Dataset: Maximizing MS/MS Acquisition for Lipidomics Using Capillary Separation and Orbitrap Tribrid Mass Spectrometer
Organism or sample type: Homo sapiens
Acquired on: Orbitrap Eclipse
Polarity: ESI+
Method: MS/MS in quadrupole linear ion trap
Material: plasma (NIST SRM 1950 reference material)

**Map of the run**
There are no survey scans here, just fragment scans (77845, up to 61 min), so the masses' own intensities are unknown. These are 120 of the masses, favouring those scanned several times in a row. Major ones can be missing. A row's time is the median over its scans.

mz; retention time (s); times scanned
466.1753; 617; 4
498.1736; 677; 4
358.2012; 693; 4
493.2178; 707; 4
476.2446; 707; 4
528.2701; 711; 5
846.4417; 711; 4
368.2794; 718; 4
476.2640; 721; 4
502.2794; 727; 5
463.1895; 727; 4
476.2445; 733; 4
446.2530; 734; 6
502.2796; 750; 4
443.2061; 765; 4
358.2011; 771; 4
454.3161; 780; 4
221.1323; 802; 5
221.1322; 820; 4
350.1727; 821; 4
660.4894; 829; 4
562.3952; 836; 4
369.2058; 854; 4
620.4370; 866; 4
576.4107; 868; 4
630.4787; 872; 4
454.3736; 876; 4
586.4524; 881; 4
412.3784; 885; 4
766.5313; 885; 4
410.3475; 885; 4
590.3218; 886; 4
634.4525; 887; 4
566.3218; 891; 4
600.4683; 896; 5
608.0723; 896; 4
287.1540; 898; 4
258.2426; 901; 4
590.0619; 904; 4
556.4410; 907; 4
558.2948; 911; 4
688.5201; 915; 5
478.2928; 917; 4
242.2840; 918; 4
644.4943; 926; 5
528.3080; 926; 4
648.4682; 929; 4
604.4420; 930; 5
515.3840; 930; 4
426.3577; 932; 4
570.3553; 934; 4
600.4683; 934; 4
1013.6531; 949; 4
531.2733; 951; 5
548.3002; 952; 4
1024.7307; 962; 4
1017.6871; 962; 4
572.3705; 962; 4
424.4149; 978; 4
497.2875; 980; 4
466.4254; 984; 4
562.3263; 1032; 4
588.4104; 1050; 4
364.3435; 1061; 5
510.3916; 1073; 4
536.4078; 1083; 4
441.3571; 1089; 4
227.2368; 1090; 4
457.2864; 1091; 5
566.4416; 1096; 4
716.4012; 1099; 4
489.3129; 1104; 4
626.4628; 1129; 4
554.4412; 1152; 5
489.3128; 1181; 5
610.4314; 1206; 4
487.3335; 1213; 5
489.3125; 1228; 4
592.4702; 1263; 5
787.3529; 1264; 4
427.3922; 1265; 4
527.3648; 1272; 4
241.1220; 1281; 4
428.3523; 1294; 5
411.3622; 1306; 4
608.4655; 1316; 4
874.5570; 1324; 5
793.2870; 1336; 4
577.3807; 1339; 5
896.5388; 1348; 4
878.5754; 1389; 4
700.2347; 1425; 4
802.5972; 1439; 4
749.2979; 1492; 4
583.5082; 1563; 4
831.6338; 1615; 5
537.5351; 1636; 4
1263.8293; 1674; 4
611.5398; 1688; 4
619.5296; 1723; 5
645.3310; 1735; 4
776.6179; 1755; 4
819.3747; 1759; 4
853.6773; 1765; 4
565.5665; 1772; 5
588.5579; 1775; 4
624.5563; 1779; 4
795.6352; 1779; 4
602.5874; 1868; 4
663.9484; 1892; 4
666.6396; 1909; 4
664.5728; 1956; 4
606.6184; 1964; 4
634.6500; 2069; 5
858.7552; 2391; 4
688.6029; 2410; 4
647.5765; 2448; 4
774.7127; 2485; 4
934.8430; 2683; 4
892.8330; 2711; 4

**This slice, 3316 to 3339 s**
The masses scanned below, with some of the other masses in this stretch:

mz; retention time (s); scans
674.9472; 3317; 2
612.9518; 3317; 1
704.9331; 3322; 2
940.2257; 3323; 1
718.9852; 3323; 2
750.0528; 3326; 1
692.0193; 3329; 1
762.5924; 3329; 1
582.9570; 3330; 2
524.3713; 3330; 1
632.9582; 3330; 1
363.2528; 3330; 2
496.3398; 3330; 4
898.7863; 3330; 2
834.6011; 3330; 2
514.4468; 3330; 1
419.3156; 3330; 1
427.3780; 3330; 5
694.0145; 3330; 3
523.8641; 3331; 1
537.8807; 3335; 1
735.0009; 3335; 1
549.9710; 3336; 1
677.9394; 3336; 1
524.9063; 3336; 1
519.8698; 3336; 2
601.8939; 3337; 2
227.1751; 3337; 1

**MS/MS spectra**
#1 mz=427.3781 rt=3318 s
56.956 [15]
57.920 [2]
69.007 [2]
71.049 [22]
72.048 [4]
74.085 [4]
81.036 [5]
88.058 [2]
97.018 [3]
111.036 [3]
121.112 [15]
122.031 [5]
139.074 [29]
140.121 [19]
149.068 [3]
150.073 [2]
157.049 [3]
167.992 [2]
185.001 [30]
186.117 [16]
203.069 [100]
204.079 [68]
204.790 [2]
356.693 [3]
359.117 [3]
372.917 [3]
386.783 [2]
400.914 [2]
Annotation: Ion formula probably C26H51O4+.

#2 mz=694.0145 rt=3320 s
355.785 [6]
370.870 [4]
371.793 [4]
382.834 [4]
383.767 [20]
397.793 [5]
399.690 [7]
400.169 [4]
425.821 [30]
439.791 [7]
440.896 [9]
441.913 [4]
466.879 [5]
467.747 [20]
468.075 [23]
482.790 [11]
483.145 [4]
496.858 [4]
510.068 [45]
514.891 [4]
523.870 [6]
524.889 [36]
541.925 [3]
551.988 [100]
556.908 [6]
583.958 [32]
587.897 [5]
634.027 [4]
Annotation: Likely inorganic or metal-containing ion. Estimated probability 0.65.

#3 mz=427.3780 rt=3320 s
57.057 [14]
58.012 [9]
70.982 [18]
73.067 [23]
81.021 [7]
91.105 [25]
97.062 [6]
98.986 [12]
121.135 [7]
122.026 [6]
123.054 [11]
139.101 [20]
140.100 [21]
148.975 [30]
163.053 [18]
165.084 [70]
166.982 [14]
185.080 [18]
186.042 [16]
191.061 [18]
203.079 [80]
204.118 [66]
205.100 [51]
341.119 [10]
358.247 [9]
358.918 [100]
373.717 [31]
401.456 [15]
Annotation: Ion formula probably C26H51O4+. This scan alone may not settle the call. Some main peaks are unassigned, so the spectrum may be mixed.

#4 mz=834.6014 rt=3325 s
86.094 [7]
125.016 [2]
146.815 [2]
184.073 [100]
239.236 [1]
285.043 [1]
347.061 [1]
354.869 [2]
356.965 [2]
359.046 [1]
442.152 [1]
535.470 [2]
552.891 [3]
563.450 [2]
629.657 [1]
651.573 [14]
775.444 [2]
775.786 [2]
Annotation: Level 3: PC 40:6 | C48H84NO8P | [M+H]+.
Annotated peaks: 184.073: C5H15NO4P+; 651.573: C47H73N+•

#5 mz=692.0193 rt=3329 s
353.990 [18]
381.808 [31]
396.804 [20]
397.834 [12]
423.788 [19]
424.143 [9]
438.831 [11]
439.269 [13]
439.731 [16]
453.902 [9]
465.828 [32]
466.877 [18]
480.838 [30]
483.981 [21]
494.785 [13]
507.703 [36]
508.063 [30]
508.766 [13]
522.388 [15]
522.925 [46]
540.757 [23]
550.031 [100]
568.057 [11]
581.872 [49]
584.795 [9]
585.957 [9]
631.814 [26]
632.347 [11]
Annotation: Likely inorganic or metal-containing ion. Estimated probability 0.65.

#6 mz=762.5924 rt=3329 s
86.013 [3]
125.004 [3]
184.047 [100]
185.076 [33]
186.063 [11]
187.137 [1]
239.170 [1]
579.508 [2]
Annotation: Ion formula probably C42H83NO8P+. What was isolated is the M+2 isotope of that ion.

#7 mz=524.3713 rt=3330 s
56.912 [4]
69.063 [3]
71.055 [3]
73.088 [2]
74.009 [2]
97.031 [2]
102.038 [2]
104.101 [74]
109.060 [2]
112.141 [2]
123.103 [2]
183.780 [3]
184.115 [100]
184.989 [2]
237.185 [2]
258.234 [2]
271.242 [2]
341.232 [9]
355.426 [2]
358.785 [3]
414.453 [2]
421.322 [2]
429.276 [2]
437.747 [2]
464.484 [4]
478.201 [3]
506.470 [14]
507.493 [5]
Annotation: Ion formula probably C26H55NO7P+. Some main peaks are unassigned, so the spectrum may be mixed.

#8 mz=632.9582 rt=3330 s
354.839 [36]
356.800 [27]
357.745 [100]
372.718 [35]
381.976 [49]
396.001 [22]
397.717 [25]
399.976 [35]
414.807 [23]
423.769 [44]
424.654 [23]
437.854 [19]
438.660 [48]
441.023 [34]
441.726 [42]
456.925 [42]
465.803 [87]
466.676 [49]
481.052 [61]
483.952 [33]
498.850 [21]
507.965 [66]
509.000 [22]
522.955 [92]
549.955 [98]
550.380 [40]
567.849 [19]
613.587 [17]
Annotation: Likely inorganic or metal-containing ion. Estimated probability 0.65.

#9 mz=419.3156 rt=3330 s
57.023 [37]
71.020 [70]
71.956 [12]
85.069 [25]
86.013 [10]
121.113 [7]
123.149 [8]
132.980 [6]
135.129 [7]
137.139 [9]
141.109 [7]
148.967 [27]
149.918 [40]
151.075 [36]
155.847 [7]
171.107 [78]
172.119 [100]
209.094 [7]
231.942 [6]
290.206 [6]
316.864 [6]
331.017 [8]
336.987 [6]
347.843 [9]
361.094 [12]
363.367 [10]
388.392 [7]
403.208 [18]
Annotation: Ion formula probably C26H43O4+. Some main peaks are unassigned, so the spectrum may be mixed.

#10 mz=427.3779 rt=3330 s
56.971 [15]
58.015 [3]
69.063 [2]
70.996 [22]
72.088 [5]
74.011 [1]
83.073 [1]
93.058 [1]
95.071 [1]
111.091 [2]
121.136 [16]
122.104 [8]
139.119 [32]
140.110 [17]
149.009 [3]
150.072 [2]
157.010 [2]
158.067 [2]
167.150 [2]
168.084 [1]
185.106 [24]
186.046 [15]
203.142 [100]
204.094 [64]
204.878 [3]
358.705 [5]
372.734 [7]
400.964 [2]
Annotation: Composition C26H51O4+; not identified further. This scan alone may not settle the call.

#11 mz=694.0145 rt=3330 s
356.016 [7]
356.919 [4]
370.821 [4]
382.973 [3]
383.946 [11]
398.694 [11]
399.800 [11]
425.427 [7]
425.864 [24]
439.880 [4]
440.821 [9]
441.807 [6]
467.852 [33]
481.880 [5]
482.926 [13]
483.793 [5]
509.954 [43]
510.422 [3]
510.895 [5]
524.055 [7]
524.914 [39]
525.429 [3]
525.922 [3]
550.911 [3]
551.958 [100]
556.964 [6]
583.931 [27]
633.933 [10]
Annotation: Likely inorganic or metal-containing ion. Estimated probability 0.65.

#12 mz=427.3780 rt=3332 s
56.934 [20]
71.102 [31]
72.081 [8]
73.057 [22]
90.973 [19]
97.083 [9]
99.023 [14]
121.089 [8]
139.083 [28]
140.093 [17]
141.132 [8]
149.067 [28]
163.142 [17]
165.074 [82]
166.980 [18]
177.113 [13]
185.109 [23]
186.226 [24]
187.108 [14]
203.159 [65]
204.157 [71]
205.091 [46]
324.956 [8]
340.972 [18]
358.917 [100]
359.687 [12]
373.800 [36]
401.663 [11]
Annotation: Composition C26H51O4+; not identified further. This scan alone may not settle the call. Some main peaks are unassigned, so the spectrum may be mixed.

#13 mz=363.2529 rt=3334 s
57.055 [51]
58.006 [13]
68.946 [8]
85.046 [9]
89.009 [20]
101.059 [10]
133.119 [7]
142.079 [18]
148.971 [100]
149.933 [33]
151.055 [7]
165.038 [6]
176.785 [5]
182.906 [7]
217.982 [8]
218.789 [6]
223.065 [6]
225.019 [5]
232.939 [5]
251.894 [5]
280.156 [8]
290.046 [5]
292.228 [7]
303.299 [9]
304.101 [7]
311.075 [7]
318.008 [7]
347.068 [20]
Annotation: Ion formula probably C22H35O4+. Some main peaks are unassigned, so the spectrum may be mixed.

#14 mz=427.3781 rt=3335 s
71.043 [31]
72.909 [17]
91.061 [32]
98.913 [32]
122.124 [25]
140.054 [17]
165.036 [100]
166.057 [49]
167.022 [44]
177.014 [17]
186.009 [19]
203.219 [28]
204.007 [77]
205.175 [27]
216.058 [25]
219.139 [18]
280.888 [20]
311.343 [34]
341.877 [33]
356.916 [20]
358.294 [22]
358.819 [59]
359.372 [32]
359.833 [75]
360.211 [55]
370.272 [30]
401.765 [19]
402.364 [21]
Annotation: Composition C26H51O4+; not identified further. This scan alone may not settle the call. Some main peaks are unassigned, so the spectrum may be mixed.

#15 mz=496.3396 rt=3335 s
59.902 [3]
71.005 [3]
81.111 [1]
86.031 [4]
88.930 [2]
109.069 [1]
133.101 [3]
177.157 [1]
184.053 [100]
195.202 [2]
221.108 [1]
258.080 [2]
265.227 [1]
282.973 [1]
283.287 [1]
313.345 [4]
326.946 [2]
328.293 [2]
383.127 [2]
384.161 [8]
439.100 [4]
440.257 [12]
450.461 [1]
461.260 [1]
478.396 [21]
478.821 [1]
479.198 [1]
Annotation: Ion formula probably C24H51NO7P+. This scan alone may not settle the call.

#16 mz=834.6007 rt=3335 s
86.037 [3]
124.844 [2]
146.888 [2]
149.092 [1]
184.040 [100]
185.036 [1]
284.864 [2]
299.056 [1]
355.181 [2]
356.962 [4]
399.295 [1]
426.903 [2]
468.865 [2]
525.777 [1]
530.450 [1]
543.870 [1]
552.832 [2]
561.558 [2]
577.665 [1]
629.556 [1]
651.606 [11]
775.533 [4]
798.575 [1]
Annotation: Composition C48H85NO8P+; not identified further. This scan alone may not settle the call.

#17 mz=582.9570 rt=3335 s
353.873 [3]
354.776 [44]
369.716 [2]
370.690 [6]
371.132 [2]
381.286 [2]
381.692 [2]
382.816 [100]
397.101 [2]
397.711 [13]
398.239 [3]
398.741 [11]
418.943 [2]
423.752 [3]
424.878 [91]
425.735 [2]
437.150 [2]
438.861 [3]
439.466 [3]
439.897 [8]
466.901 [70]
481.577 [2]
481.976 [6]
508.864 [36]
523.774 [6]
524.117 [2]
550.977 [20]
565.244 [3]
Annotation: Likely inorganic or metal-containing ion. Estimated probability 0.65.

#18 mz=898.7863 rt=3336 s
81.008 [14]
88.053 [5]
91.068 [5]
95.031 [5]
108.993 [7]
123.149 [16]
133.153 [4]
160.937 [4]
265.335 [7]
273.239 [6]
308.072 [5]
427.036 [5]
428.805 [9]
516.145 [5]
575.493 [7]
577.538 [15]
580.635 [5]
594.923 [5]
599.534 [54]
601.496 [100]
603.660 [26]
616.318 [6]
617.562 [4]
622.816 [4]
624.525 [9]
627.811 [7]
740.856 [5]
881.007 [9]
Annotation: Ion formula probably C57H104NO6+. Some main peaks are unassigned, so the spectrum may be mixed.

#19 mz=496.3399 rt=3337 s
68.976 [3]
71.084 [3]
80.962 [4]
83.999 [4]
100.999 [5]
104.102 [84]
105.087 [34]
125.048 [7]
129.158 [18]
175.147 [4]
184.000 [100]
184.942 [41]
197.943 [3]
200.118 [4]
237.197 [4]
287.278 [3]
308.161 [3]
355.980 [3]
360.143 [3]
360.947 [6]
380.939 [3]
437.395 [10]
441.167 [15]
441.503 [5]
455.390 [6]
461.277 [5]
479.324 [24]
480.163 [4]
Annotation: Composition C24H51NO7P+; not identified further. Some main peaks are unassigned, so the spectrum may be mixed.

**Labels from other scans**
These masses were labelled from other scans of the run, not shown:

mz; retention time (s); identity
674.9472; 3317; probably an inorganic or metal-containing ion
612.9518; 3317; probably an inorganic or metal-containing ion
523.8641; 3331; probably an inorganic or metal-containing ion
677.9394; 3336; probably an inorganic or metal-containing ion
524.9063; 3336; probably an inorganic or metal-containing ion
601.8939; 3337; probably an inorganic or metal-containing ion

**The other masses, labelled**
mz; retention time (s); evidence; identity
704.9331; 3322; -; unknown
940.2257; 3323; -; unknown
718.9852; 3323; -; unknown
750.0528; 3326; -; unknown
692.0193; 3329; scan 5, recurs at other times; probably an inorganic or metal-containing ion (perhaps background, or a peak's tail)
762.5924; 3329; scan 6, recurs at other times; perhaps an isotope peak of C42H83NO8P+ (perhaps background, or a peak's tail)
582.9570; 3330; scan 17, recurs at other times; probably an inorganic or metal-containing ion (perhaps background, or a peak's tail)
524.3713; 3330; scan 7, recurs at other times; tentatively C26H55NO7P+ (the spectrum may be mixed) (perhaps background, or a peak's tail)
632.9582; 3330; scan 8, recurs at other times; probably an inorganic or metal-containing ion (perhaps background, or a peak's tail)
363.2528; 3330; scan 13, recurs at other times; tentatively C22H35O4+ (the spectrum may be mixed) (perhaps background, or a peak's tail)
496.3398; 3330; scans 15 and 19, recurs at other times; tentatively C24H51NO7P+ (perhaps background, or a peak's tail)
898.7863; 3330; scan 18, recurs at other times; tentatively C57H104NO6+ (the spectrum may be mixed) (perhaps background, or a peak's tail)
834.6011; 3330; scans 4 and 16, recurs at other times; PC 40:6, C48H84NO8P [M+H]+ (perhaps background, or a peak's tail)
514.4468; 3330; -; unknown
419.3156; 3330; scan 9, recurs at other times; tentatively C26H43O4+ (the spectrum may be mixed) (perhaps background, or a peak's tail)
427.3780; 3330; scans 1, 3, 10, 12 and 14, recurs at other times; tentatively C26H51O4+ (perhaps background, or a peak's tail)
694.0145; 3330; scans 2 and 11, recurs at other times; probably an inorganic or metal-containing ion (perhaps background, or a peak's tail)
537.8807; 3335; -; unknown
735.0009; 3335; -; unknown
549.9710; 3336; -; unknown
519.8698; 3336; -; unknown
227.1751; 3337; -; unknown